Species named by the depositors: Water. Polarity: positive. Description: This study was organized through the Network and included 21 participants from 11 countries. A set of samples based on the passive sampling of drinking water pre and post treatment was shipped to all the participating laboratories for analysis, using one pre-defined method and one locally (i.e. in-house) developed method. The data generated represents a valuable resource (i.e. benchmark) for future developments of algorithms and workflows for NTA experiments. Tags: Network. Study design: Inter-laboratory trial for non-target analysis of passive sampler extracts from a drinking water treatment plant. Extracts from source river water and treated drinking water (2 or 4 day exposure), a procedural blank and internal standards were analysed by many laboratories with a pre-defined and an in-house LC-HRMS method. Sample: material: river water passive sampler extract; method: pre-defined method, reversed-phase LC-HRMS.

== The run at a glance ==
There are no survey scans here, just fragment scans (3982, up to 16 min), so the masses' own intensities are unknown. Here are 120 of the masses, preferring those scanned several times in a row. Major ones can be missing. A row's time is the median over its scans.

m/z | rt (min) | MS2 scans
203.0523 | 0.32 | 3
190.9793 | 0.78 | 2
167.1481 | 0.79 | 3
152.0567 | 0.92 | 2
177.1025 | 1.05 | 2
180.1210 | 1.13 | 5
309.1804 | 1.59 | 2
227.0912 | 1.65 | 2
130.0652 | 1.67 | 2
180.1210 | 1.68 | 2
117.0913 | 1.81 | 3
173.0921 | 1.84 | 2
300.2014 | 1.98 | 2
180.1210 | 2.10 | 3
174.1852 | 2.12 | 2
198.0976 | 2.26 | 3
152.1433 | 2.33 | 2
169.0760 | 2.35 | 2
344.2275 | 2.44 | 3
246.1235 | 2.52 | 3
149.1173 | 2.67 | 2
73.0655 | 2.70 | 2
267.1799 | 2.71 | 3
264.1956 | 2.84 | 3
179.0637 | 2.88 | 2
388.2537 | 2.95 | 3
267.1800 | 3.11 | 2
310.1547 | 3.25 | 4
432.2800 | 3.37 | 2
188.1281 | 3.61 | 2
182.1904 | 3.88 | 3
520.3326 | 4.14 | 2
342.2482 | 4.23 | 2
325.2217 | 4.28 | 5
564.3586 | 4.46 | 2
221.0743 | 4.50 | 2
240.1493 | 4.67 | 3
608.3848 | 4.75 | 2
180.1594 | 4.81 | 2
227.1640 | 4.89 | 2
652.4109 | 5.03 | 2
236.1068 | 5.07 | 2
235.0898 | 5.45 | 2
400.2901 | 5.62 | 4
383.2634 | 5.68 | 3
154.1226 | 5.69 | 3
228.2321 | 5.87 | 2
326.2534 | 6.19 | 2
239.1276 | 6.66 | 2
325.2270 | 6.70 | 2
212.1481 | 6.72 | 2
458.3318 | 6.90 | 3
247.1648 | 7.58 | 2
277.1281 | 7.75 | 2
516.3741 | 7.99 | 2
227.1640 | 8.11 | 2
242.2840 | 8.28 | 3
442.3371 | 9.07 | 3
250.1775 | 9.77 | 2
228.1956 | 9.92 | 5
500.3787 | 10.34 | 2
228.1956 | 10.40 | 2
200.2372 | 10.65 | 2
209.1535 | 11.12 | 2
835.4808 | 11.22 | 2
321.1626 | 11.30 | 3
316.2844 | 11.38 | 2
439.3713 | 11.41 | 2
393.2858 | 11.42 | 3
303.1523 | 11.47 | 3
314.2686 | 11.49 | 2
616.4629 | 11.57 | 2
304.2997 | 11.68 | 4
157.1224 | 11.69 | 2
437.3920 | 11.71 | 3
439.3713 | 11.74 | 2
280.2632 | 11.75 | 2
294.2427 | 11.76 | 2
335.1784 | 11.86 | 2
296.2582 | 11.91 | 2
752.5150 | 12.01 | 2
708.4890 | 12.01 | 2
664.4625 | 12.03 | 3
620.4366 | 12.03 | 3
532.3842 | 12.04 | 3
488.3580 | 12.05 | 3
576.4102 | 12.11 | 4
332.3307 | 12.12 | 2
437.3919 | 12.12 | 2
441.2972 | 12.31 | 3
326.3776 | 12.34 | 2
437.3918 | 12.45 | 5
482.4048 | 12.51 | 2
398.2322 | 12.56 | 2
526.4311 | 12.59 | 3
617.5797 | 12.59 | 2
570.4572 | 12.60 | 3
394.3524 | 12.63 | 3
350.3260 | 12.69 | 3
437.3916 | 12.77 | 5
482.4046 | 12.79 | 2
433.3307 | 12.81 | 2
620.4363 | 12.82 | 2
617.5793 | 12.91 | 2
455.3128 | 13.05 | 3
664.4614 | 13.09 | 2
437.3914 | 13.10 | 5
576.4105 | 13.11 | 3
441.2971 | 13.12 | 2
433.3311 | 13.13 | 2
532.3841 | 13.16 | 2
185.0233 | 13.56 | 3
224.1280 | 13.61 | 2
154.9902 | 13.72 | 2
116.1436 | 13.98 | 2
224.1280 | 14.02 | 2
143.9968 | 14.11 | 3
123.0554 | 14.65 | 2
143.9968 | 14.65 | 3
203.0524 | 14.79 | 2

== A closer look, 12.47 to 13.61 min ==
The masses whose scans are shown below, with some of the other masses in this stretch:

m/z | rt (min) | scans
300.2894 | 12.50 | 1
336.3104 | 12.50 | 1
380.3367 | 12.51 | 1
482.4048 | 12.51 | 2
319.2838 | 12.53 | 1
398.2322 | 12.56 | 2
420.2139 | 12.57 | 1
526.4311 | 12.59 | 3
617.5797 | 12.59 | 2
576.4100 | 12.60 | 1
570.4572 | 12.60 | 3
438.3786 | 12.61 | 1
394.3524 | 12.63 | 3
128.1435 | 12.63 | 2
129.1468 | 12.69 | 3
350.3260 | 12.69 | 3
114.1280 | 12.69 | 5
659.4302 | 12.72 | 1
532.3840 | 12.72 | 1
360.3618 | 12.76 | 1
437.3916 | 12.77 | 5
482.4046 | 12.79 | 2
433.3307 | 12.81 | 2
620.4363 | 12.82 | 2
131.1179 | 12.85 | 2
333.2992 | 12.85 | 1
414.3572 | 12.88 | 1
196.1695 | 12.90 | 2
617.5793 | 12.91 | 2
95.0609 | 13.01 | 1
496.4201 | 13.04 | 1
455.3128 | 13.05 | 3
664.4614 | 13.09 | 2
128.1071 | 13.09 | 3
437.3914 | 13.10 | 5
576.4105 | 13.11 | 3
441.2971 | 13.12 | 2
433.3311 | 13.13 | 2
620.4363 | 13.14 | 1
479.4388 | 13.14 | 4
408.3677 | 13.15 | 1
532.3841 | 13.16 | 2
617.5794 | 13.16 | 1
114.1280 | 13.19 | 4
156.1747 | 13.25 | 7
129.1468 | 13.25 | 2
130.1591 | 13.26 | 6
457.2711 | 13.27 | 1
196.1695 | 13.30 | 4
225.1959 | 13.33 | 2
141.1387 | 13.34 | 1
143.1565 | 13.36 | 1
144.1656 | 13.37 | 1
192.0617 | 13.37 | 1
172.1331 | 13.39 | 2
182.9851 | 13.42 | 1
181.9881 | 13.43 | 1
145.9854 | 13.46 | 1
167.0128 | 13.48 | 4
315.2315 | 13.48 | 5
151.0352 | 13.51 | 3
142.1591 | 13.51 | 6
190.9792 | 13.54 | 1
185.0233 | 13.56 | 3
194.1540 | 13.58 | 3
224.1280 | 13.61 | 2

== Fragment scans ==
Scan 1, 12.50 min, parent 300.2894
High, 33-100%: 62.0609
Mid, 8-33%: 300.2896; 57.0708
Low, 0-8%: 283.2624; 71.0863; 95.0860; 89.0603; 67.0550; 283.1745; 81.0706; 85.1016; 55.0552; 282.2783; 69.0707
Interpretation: Likely Palmitoylethanolamide, CCCCCCCCCCCCCCCC(=O)NCCO or a close isomer (C18H37NO2, [M+H]+).
Annotated peaks: 57.0708 C4H9+ | 62.0609 C2H8NO+ | 71.0863 C5H11+ | 300.2896 precursor

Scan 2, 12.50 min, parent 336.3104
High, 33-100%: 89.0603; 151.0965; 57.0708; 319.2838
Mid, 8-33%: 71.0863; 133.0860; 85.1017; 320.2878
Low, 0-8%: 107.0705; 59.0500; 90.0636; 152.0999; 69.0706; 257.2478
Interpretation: Likely Triethylene Glycol Monododecyl Ether, CCCCCCCCCCCCOCCOCCOCCO or a close isomer (C18H38O4, [M+NH4]+). Class: Organooxygen compounds.
Annotated peaks: 57.0708 C4H9+ | 59.0500 C3H7O+ | 71.0863 C5H11+ | 85.1017 C6H13+ | 107.0705 C4H11O3+ | 151.0965 C6H15O4+

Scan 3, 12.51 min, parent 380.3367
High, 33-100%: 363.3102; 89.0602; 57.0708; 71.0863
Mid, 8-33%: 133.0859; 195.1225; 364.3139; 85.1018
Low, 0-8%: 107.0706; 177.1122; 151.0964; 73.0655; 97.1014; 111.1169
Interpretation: Likely 3,6,9,12-Tetraoxatetracosan-1-ol, CCCCCCCCCCCCOCCOCCOCCOCCO or a close isomer (C20H42O5, [M+NH4]+). Class: Organooxygen compounds.
Annotated peaks: 57.0708 C4H9+ | 71.0863 C5H11+ | 73.0655 C4H9O+ | 85.1018 C6H13+ | 107.0706 C4H11O3+ | 151.0964 C6H15O4+ | 195.1225 C8H19O5+ | 363.3102 C20H43O5+ loss of NH3

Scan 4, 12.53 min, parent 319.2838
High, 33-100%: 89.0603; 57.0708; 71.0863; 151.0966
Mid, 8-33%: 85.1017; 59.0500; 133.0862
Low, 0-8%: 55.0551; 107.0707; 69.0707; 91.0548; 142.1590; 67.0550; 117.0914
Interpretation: Comes out with scan 2, and together they fit one molecule, C18H38O4, as [M+NH4]+ there and [M+H]+ here. Level 2: Triethylene Glycol Monododecyl Ether | C18H38O4 | [M+H]+ | O(CCOCCO)CCOCCCCCCCCCCCC Branching and double-bond position are not determined by this spectrum.
Annotated peaks: 57.0708 C4H9+ | 71.0863 C5H11+ | 85.1017 C6H13+ | 107.0707 C4H11O3+ | 151.0966 C6H15O4+

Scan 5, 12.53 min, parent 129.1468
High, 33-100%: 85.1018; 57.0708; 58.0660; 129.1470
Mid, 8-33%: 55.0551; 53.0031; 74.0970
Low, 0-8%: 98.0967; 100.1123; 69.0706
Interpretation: No formula scored well. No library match.

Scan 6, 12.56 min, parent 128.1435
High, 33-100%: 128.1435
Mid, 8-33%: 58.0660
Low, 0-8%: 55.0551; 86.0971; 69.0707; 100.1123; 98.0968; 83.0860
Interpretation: Likely formula C8H17N ([M+H]+, ion C8H18N+).
Annotated peaks: 55.0551 C4H7+ loss of C4H11N | 58.0660 C3H8N+ loss of C5H10 | 69.0707 C5H9+ loss of C3H9N | 83.0860 C6H11+ loss of C2H7N | 86.0971 C5H12N+ loss of C3H6 | 98.0968 C6H12N+ loss of C2H6 | 100.1123 C6H14N+ loss of C2H4 | 128.1435 precursor
Structure candidates for C8H17N [M+H]+, most likely first: N-ethylhex-2-en-1-amine, CCCC=CCNCC 0.21 | N-Ethyl-hexahydro-1H-azepine, CCN1CCCCCC1 0.05 | N-Ethylcyclohexylamine, CCNC1CCCCC1 0.03 | none of these 0.71

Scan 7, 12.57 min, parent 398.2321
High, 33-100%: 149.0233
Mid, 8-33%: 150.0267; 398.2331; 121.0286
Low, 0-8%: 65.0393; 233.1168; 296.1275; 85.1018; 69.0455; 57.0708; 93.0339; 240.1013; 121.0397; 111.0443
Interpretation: Diethylamino hydroxybenzoyl hexyl benzoate, C24H31NO4, [M+H]+, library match (level 2). SMILES CCCCCCOC(=O)c1ccccc1C(=O)c1ccc(N(CC)CC)cc1O Stereochemistry is not determined. Belongs to Benzenoids > Benzene and substituted derivatives.
Annotated peaks: 57.0708 C4H9+ | 65.0393 C5H5+ | 85.1018 C6H13+ | 93.0339 C6H5O+ | 111.0443 C6H7O2+ | 121.0286 C7H5O2+ | 149.0233 C8H5O3+ | 233.1168 C14H17O3+ | 398.2331 precursor

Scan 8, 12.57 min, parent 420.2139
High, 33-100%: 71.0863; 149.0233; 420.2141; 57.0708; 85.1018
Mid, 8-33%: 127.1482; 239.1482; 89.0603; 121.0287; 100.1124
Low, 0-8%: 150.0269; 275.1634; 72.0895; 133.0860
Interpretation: Comes out with scan 7, and together they fit one molecule, C24H31NO4, as [M+H]+ there and [M+Na]+ here. [M+Na]+ of C24H31NO4; best candidate, uncertain: Diethylamino hydroxybenzoyl hexyl benzoate, CCCCCCOC(=O)c1ccccc1C(=O)c1ccc(N(CC)CC)cc1O. Class: Benzene and substituted derivatives. This ion alone may not settle the call.
Annotated peaks: 57.0708 C4H9+ | 71.0863 C5H11+ | 85.1018 C6H13+ | 100.1124 C6H14N+ | 121.0287 C7H5O2+ | 127.1482 C9H19+ | 149.0233 C8H5O3+ | 420.2141 precursor

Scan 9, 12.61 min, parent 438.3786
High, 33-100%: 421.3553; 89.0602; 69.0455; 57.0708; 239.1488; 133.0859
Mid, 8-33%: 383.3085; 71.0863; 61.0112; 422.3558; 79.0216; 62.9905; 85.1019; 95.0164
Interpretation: Best ion formula, uncertain: C23H52NO6+.

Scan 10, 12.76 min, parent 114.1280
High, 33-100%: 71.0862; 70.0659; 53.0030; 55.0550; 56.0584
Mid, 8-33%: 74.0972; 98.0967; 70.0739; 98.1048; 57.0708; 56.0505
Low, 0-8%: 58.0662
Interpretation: Best ion formula, uncertain: C7H16N+.
Annotated peaks: 55.0550 C4H7+ loss of C3H9N | 56.0505 C3H6N+ loss of C4H10 | 57.0708 C4H9+ loss of C3H7N | 58.0662 C3H8N+ loss of C4H8 | 70.0659 C4H8N+ loss of C3H8 | 71.0862 C5H11+ loss of C2H5N | 74.0972 C4H12N+ loss of C3H4 | 98.0967 C6H12N+ loss of CH4

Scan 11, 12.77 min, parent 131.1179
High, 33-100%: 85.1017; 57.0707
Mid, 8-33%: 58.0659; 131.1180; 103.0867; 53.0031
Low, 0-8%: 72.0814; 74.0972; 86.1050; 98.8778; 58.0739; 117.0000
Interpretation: Likely formula C6H14N2O ([M+H]+, ion C6H15N2O+).
Annotated peaks: 53.0031 C3HO+ | 57.0707 C4H9+ loss of C2H6N2O | 58.0659 C3H8N+ loss of C3H7NO | 72.0814 C4H10N+ loss of C2H5NO | 74.0972 C4H12N+ loss of C2H3NO | 103.0867 C4H11N2O+ loss of C2H4 | 131.1180 precursor
Structure candidates for C6H14N2O [M+H]+, most likely first: N-butyl-N-ethylnitrous amide, CCCCN(CC)N=O 0.31 | none of these 0.69

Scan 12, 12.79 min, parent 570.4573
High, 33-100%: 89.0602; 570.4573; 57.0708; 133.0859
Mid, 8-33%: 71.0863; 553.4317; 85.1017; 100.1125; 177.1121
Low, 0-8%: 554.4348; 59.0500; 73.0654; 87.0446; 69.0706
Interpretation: Tentatively CCCCCCCCCCCCCOCCOCCOCCOCCOCCOCCOCCOCCO or a related isomer (C29H60O9, [M+NH4]+). Class: Organooxygen compounds.
Annotated peaks: 57.0708 C4H9+ | 59.0500 C3H7O+ | 69.0706 C5H9+ | 71.0863 C5H11+ | 73.0654 C4H9O+ | 85.1017 C6H13+ | 87.0446 C4H7O2+ | 89.0602 C4H9O2+ | 133.0859 C6H13O3+ | 177.1121 C8H17O4+ | 553.4317 C29H61O9+ loss of NH3 | 570.4573 precursor
Structure candidates for C29H60O9 [M+NH4]+, most likely first: CCCCCCCCCCCCCOCCOCCOCCOCCOCCOCCOCCOCCO 0.41 | CC(C)CCCCCCCCCCOCCOCCOCCOCCOCCOCCOCCOCCO 0.10 | none of these 0.49

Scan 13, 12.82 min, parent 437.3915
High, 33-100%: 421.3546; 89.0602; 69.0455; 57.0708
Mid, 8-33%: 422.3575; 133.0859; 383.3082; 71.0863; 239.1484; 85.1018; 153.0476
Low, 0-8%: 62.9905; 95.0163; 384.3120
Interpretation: Small ions: 133.0859 C6H13O3+, 89.0602 C4H9O2+, 85.1018 C6H13+. Often a marker: 133.0859 (polyethylene glycol unit), 89.0602 (polyethylene glycol unit); isomers are possible. No formula scored well. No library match.

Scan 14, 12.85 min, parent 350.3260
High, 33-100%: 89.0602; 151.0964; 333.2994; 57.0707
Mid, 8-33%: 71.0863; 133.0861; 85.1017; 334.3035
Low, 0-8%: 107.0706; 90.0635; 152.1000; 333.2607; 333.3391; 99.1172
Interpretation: Tentatively 2-[2-(2-tridecoxyethoxy)ethoxy]ethanol, CCCCCCCCCCCCCOCCOCCOCCO or a related isomer (C19H40O4, [M+NH4]+). Class: Organooxygen compounds.
Annotated peaks: 57.0707 C4H9+ | 71.0863 C5H11+ | 85.1017 C6H13+ | 107.0706 C4H11O3+ | 151.0964 C6H15O4+

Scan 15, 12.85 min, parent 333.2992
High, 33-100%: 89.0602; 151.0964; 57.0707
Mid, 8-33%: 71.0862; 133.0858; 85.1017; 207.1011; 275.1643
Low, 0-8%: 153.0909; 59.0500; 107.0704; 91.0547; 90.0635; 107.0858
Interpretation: Tentatively 2-[2-(2-tridecoxyethoxy)ethoxy]ethanol, CCCCCCCCCCCCCOCCOCCOCCO or a related isomer (C19H40O4, [M+H]+). Class: Organooxygen compounds.
Annotated peaks: 57.0707 C4H9+ | 59.0500 C3H7O+ | 71.0862 C5H11+ | 85.1017 C6H13+ | 91.0547 C7H7+ | 107.0704 C4H11O3+ | 107.0858 C8H11+ | 151.0964 C6H15O4+

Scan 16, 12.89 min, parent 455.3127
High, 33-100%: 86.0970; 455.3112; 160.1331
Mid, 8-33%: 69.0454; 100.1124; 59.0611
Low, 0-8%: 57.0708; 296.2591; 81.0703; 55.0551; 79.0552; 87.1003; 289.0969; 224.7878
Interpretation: Small ions: 160.1331 C8H18NO2+, 100.1124 C6H14N+, 86.0970 C5H12N+. Often a marker: 86.0970 (leucine or isoleucine immonium); isomers are possible. No formula scored well. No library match.

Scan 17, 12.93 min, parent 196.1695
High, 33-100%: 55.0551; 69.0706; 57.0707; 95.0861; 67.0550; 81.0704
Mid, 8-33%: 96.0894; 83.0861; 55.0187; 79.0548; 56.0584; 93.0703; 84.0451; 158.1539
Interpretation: Likely formula C12H21NO ([M+H]+, ion C12H22NO+).
Annotated peaks: 55.0187 C3H3O+ | 55.0551 C4H7+ | 57.0707 C4H9+ | 67.0550 C5H7+ | 69.0706 C5H9+ | 79.0548 C6H7+ | 81.0704 C6H9+ | 83.0861 C6H11+ | 84.0451 C4H6NO+ | 93.0703 C7H9+ | 95.0861 C7H11+ | 158.1539 C9H20NO+ loss of C3H2
Structure candidates for C12H21NO [M+H]+, most likely first: 5-[(E)-oct-1-enyl]pyrrolidin-2-one, CCCCCCC=CC1CCC(=O)N1 0.16 | none of these 0.84

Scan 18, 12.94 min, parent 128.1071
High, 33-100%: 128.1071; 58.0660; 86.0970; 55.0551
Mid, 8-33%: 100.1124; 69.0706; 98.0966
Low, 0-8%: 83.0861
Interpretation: Likely formula C7H13NO ([M+H]+, ion C7H14NO+).
Annotated peaks: 55.0551 C4H7+ loss of C3H7NO | 58.0660 C3H8N+ loss of C4H6O | 69.0706 C5H9+ loss of C2H5NO | 83.0861 C6H11+ loss of CH3NO | 86.0970 C5H12N+ loss of C2H2O | 98.0966 C6H12N+ loss of CH2O | 100.1124 C6H14N+ loss of CO | 128.1071 precursor
Structure candidates for C7H13NO [M+H]+, most likely first: azepane-1-carbaldehyde, O=CN1CCCCCC1 0.07 | azocan-2-one, O=C1CCCCCCN1 0.03 | none of these 0.90

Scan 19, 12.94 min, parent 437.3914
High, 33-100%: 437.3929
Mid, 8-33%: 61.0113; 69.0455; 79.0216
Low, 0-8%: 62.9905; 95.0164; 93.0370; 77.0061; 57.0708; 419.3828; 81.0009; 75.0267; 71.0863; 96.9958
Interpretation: Mass differences fit H2O to 419.3828. No formula scored well. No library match.

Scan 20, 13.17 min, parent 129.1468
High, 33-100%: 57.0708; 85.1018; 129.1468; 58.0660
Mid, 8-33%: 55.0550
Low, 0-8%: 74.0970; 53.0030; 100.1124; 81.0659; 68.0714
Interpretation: No formula scored well. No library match.

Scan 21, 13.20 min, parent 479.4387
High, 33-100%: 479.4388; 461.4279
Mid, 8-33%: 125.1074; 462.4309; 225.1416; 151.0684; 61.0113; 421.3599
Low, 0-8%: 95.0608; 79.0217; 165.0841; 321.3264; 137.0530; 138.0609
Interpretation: Small ions: 125.1074 C7H13N2+, 95.0608 C5H7N2+. No formula scored well. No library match.

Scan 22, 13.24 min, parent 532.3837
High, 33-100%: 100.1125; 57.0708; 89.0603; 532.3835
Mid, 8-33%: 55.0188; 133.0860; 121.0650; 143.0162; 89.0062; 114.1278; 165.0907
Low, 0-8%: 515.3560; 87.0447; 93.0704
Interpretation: Best ion formula, uncertain: C28H54NO8+.
Annotated peaks: 55.0188 C3H3O+ | 57.0708 C4H9+ | 87.0447 C4H7O2+ | 93.0704 C7H9+ | 121.0650 C8H9O+ | 165.0907 C10H13O2+ | 532.3835 precursor

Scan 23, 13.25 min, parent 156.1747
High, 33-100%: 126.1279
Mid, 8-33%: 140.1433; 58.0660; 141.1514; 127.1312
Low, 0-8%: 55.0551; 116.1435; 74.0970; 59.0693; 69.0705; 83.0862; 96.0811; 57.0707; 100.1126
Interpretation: Ion formula C10H22N+; adduct and structure open.
Annotated peaks: 55.0551 C4H7+ | 58.0660 C3H8N+ loss of C7H14 | 69.0705 C5H9+ loss of C5H13N | 74.0970 C4H12N+ loss of C6H10 | 83.0862 C6H11+ loss of C4H11N | 116.1435 C7H18N+ loss of C3H4 | 126.1279 C8H16N+ loss of C2H6 | 140.1433 C9H18N+ loss of CH4

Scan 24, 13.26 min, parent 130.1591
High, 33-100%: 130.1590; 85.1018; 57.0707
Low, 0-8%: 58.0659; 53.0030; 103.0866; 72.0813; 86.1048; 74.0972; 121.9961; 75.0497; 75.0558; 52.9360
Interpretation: Ion formula C8H20N+; adduct and structure open. Class: Organonitrogen compounds.
Annotated peaks: 57.0707 C4H9+ loss of C4H11N | 58.0659 C3H8N+ loss of C5H12 | 72.0813 C4H10N+ loss of C4H10 | 74.0972 C4H12N+ loss of C4H8 | 85.1018 C6H13+ loss of C2H7N | 130.1590 precursor

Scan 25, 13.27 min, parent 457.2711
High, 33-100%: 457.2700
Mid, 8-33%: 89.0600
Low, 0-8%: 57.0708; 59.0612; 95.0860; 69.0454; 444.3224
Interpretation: Best ion formula, uncertain: C26H42KO4+. This ion alone may not settle the call.
Annotated peaks: 57.0708 C4H9+ | 95.0860 C7H11+ | 457.2700 precursor

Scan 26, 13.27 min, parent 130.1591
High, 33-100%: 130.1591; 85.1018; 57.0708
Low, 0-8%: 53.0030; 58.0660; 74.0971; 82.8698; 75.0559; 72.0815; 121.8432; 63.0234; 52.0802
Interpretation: Ion formula C8H20N+; adduct and structure open.
Annotated peaks: 57.0708 C4H9+ loss of C4H11N | 58.0660 C3H8N+ loss of C5H12 | 74.0971 C4H12N+ loss of C4H8 | 85.1018 C6H13+ loss of C2H7N | 130.1591 precursor

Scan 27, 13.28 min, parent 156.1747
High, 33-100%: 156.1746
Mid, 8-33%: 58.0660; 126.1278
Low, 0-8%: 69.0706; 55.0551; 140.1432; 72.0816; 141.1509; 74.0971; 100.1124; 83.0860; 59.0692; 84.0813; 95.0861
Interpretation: Ion formula C10H22N+; adduct and structure open.
Annotated peaks: 55.0551 C4H7+ | 58.0660 C3H8N+ loss of C7H14 | 69.0706 C5H9+ loss of C5H13N | 72.0816 C4H10N+ loss of C6H12 | 74.0971 C4H12N+ loss of C6H10 | 100.1124 C6H14N+ loss of C4H8 | 126.1278 C8H16N+ loss of C2H6 | 140.1432 C9H18N+ loss of CH4 | 156.1746 precursor
Structure candidates for C10H22N [M]+, most likely first: 1,1,4,4-tetramethylazepan-1-ium, CC1(C)CCC[N+](C)(C)CC1 0.10 | 1,1,2,2,3,3-hexamethylpyrrolidin-1-ium, CC1(C)CC[N+](C)(C)C1(C)C 0.04 | none of these 0.86

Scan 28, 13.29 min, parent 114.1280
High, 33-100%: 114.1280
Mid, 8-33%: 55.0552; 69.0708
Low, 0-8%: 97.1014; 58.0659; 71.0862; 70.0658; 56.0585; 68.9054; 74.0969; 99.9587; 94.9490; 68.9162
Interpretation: Likely formula C7H15N ([M+H]+, ion C7H16N+).
Annotated peaks: 55.0552 C4H7+ loss of C3H9N | 58.0659 C3H8N+ loss of C4H8 | 69.0708 C5H9+ loss of C2H7N | 70.0658 C4H8N+ loss of C3H8 | 71.0862 C5H11+ loss of C2H5N | 97.1014 C7H13+ loss of NH3 | 114.1280 precursor
Structure candidates for C7H15N [M+H]+, most likely first: Azocane, C1CCCNCCC1 0.10 | 2,6-Dimethylpiperidine, CC1CCCC(C)N1 0.04 | hept-6-en-1-amine, C=CCCCCCN 0.03 | N-ethenyl-3-methylbutan-1-amine, C=CNCCC(C)C 0.03 | none of these 0.80

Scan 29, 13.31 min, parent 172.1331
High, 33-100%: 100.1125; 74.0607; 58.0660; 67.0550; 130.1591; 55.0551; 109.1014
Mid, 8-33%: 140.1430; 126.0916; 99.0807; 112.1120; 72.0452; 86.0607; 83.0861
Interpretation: Ion formula C9H18NO2+; adduct and structure open.
Annotated peaks: 55.0551 C4H7+ | 67.0550 C5H7+ | 83.0861 C6H11+ loss of C3H7NO2 | 99.0807 C6H11O+ loss of C3H7NO | 109.1014 C8H13+ loss of CH5NO2

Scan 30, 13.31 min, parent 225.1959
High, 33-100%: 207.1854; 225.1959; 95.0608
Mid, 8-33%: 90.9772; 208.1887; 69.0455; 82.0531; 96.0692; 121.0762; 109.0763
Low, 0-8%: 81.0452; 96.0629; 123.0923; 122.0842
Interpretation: Likely formula C13H24N2O ([M+H]+, ion C13H25N2O+).
Annotated peaks: 69.0455 C3H5N2+ | 81.0452 C4H5N2+ | 95.0608 C5H7N2+ | 109.0763 C6H9N2+ | 121.0762 C7H9N2+ | 207.1854 C13H23N2+ loss of H2O | 225.1959 precursor
Structure candidates for C13H24N2O [M+H]+, most likely first: 1-(1H-imidazol-2-yl)decan-1-ol, CCCCCCCCCC(O)c1ncc[nH]1 0.31 | none of these 0.69

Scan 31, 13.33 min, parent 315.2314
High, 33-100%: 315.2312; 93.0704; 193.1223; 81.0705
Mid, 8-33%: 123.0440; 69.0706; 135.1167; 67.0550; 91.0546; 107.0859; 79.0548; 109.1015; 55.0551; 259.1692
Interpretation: Likely formula C21H30O2 ([M+H]+, ion C21H31O2+).
Annotated peaks: 55.0551 C4H7+ | 67.0550 C5H7+ | 69.0706 C5H9+ | 79.0548 C6H7+ | 81.0705 C6H9+ | 91.0546 C7H7+ | 93.0704 C7H9+ | 107.0859 C8H11+ | 109.1015 C8H13+ | 123.0440 C7H7O2+ | 135.1167 C10H15+ | 193.1223 C12H17O2+ | 259.1692 C17H23O2+ loss of C4H8 | 315.2312 precursor
Structure candidates for C21H30O2 [M+H]+, most likely first: delta9-Tetrahydrocannabinol, CCCCCc1cc(O)c2c(c1)OC(C)(C)C1CCC(C)=CC21 0.16 | Cannabidiol, C=C(C)C1CCC(C)=CC1c1c(O)cc(CCCCC)cc1O 0.14 | C=C(C)C1CC(C)C=CC1c1c(O)cc(CCCCC)cc1O 0.04 | C=C(C)C1CCC=C(C)C1c1c(O)cc(CCCCC)cc1O 0.04 | none of these 0.62

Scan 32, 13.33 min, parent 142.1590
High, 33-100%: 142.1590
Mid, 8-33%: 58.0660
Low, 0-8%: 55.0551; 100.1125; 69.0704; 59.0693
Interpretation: Ion formula C9H20N+; adduct and structure open.
Annotated peaks: 55.0551 C4H7+ loss of C5H13N | 58.0660 C3H8N+ loss of C6H12 | 142.1590 precursor

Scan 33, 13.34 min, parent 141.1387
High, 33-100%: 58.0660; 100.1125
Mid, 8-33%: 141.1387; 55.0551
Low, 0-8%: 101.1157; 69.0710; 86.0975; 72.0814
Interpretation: Ion formula C8H17N2+; adduct and structure open.
Annotated peaks: 55.0551 C4H7+ loss of C4H10N2 | 58.0660 C3H8N+ loss of C5H9N | 100.1125 C6H14N+ loss of C2H3N | 141.1387 precursor

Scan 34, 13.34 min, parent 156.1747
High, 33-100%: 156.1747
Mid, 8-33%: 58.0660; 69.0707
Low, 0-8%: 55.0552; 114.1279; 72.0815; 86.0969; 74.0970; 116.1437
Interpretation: Ion formula C10H22N+; adduct and structure open.
Annotated peaks: 55.0552 C4H7+ | 58.0660 C3H8N+ loss of C7H14 | 69.0707 C5H9+ loss of C5H13N | 72.0815 C4H10N+ loss of C6H12 | 86.0969 C5H12N+ loss of C5H10 | 114.1279 C7H16N+ loss of C3H6 | 156.1747 precursor

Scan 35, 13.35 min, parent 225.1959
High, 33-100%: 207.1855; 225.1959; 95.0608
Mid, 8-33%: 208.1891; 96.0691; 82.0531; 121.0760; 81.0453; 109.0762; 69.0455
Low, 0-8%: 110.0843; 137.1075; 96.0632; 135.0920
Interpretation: Likely formula C13H24N2O ([M+H]+, ion C13H25N2O+).
Annotated peaks: 69.0455 C3H5N2+ | 81.0453 C4H5N2+ | 95.0608 C5H7N2+ | 109.0762 C6H9N2+ | 121.0760 C7H9N2+ | 207.1855 C13H23N2+ loss of H2O | 225.1959 precursor
Structure candidates for C13H24N2O [M+H]+, most likely first: 1-(1H-imidazol-2-yl)decan-1-ol, CCCCCCCCCC(O)c1ncc[nH]1 0.31 | none of these 0.69

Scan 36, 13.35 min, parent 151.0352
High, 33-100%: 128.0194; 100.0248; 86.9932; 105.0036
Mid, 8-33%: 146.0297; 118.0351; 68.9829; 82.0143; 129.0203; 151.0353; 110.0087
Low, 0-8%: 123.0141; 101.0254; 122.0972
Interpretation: Likely magnesium adduct ion: MgC5H7N2O2+.

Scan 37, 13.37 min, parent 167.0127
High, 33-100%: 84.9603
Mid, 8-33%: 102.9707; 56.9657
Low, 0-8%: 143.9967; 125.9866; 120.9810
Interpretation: Reads as inorganic or metal-containing ion.

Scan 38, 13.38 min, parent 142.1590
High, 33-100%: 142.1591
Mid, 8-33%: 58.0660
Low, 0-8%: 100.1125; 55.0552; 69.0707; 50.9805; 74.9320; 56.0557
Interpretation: Ion formula C9H20N+; adduct and structure open.
Annotated peaks: 55.0552 C4H7+ loss of C5H13N | 58.0660 C3H8N+ loss of C6H12 | 100.1125 C6H14N+ loss of C3H6 | 142.1591 precursor

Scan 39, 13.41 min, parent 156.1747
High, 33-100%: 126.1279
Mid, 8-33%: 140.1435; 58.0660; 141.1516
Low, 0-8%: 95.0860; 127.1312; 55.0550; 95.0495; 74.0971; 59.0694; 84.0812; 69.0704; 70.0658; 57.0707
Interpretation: Ion formula C10H22N+; adduct and structure open.
Annotated peaks: 55.0550 C4H7+ | 58.0660 C3H8N+ loss of C7H14 | 126.1279 C8H16N+ loss of C2H6 | 140.1435 C9H18N+ loss of CH4

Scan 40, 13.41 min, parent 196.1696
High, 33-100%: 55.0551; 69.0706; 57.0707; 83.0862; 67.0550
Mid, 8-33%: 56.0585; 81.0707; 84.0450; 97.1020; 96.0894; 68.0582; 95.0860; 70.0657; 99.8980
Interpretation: Ion formula C12H22NO+; adduct and structure open.
Annotated peaks: 55.0551 C4H7+ | 57.0707 C4H9+ | 67.0550 C5H7+ | 69.0706 C5H9+ | 70.0657 C4H8N+ | 81.0707 C6H9+ | 83.0862 C6H11+ | 84.0450 C4H6NO+ | 95.0860 C7H11+ | 97.1020 C7H13+ loss of C5H9NO

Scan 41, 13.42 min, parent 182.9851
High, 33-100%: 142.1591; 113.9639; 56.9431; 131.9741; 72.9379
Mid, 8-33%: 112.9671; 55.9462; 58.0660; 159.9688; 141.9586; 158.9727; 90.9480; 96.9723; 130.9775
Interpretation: Likely iron adduct ion: FeC5H7N2O2+.

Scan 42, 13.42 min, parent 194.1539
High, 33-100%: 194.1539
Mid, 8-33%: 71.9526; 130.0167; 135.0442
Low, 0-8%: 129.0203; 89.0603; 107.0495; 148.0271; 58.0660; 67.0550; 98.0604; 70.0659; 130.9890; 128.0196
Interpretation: Best ion formula, uncertain: C12H20NO+. The call may need more than this one scan.

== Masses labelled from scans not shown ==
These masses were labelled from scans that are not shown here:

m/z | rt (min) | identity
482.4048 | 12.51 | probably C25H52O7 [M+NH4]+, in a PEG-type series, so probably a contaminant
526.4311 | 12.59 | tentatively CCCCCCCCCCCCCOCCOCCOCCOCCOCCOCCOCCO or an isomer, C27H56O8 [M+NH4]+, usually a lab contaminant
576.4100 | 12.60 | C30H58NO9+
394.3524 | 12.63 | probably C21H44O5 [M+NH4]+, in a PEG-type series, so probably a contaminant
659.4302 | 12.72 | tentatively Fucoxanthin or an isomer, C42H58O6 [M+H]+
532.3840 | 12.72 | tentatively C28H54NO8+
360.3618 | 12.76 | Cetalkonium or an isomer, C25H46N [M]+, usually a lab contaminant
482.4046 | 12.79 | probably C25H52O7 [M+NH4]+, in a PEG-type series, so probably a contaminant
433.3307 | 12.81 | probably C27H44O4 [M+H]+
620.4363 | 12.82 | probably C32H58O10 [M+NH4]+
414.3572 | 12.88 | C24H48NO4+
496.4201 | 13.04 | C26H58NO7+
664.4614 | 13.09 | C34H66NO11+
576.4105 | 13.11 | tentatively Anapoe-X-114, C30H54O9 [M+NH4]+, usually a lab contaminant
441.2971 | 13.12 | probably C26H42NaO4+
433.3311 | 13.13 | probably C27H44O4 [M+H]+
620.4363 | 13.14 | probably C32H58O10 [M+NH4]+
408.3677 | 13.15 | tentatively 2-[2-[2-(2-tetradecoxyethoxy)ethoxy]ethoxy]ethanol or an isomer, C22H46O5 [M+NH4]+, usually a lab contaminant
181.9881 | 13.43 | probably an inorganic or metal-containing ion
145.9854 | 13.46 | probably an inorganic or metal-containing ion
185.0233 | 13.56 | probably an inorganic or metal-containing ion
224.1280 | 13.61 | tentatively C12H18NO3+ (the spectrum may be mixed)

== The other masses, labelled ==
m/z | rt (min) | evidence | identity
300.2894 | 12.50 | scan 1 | likely Palmitoylethanolamide or an isomer, C18H37NO2 [M+H]+
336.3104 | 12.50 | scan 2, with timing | probably [M+NH4]+ of the molecule that gives 319.2838 (putatively Triethylene Glycol Monododecyl Ether or an isomer), usually a lab contaminant
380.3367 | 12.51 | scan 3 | likely 3,6,9,12-Tetraoxatetracosan-1-ol or an isomer, C20H42O5 [M+NH4]+, usually a lab contaminant
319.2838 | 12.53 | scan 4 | putatively Triethylene Glycol Monododecyl Ether or an isomer, C18H38O4 [M+H]+, usually a lab contaminant
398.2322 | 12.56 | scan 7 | putatively Diethylamino hydroxybenzoyl hexyl benzoate, C24H31NO4 [M+H]+
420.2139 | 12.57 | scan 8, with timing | probably [M+Na]+ of the molecule that gives 398.2322 (putatively Diethylamino hydroxybenzoyl hexyl benzoate)
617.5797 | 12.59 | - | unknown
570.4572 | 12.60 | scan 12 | tentatively CCCCCCCCCCCCCOCCOCCOCCOCCOCCOCCOCCOCCO or an isomer, C29H60O9 [M+NH4]+, usually a lab contaminant
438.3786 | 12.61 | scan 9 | tentatively C23H52NO6+, in a PEG-type series, so probably a contaminant
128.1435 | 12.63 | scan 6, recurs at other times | probably C8H17N [M+H]+ (perhaps background, or a peak's tail)
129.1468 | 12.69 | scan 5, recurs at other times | unknown (perhaps background, or a peak's tail)
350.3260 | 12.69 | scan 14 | tentatively 2-[2-(2-tridecoxyethoxy)ethoxy]ethanol or an isomer, C19H40O4 [M+NH4]+, usually a lab contaminant
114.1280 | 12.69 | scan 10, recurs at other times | tentatively C7H16N+ (perhaps background, or a peak's tail)
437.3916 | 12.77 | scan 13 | unknown
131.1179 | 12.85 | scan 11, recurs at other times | probably C6H14N2O [M+H]+ (perhaps background, or a peak's tail)
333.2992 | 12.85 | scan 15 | tentatively 2-[2-(2-tridecoxyethoxy)ethoxy]ethanol or an isomer, C19H40O4 [M+H]+, usually a lab contaminant
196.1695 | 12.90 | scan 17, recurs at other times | probably C12H21NO [M+H]+ (perhaps background, or a peak's tail)
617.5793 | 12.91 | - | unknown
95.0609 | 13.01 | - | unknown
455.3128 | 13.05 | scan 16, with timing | probably [M+Na]+ of the molecule that gives 433.3311 (C27H44O4)
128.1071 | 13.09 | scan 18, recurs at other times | probably C7H13NO [M+H]+ (perhaps background, or a peak's tail)
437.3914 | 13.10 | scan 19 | unknown
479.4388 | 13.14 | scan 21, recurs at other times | unknown (perhaps background, or a peak's tail)
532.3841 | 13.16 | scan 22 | tentatively C28H54NO8+
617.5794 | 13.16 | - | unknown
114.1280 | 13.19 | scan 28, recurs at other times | probably C7H15N [M+H]+ (perhaps background, or a peak's tail)
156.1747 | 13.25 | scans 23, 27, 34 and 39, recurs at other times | C10H22N+ (perhaps background, or a peak's tail)
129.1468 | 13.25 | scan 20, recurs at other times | unknown (perhaps background, or a peak's tail)
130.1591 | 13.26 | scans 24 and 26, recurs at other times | C8H20N+ (perhaps background, or a peak's tail)
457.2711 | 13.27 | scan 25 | tentatively C26H42KO4+
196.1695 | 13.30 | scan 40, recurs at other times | C12H22NO+ (perhaps background, or a peak's tail)
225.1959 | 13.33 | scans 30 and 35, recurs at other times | probably C13H24N2O [M+H]+ (perhaps background, or a peak's tail)
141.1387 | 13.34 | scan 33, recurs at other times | C8H17N2+ (perhaps background, or a peak's tail)
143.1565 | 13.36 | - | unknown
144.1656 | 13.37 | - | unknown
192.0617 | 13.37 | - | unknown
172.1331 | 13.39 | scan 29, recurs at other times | C9H18NO2+ (perhaps background, or a peak's tail)
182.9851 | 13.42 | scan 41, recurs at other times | probably an iron adduct ion (perhaps background, or a peak's tail)
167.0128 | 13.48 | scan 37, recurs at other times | probably an inorganic or metal-containing ion (perhaps background, or a peak's tail)
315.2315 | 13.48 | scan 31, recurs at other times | probably C21H30O2 [M+H]+ (perhaps background, or a peak's tail)
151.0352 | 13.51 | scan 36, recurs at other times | probably a magnesium adduct ion (perhaps background, or a peak's tail)
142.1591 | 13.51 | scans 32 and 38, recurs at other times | C9H20N+ (perhaps background, or a peak's tail)
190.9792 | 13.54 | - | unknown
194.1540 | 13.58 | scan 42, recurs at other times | tentatively C12H20NO+ (perhaps background, or a peak's tail)

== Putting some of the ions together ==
- At 12.53 min, 2 masses probably come from one molecule, putatively Triethylene Glycol Monododecyl Ether or an isomer (C18H38O4), usually a lab contaminant: 319.2838 [M+H]+ and 336.3104 [M+NH4]+.
- At 12.56 min, 2 masses probably come from one molecule, putatively Diethylamino hydroxybenzoyl hexyl benzoate (C24H31NO4): 398.2322 [M+H]+ and 420.2139 [M+Na]+.
- At 13.13 min, 2 masses probably come from one molecule, C27H44O4: 433.3311 [M+H]+ and 455.3128 [M+Na]+.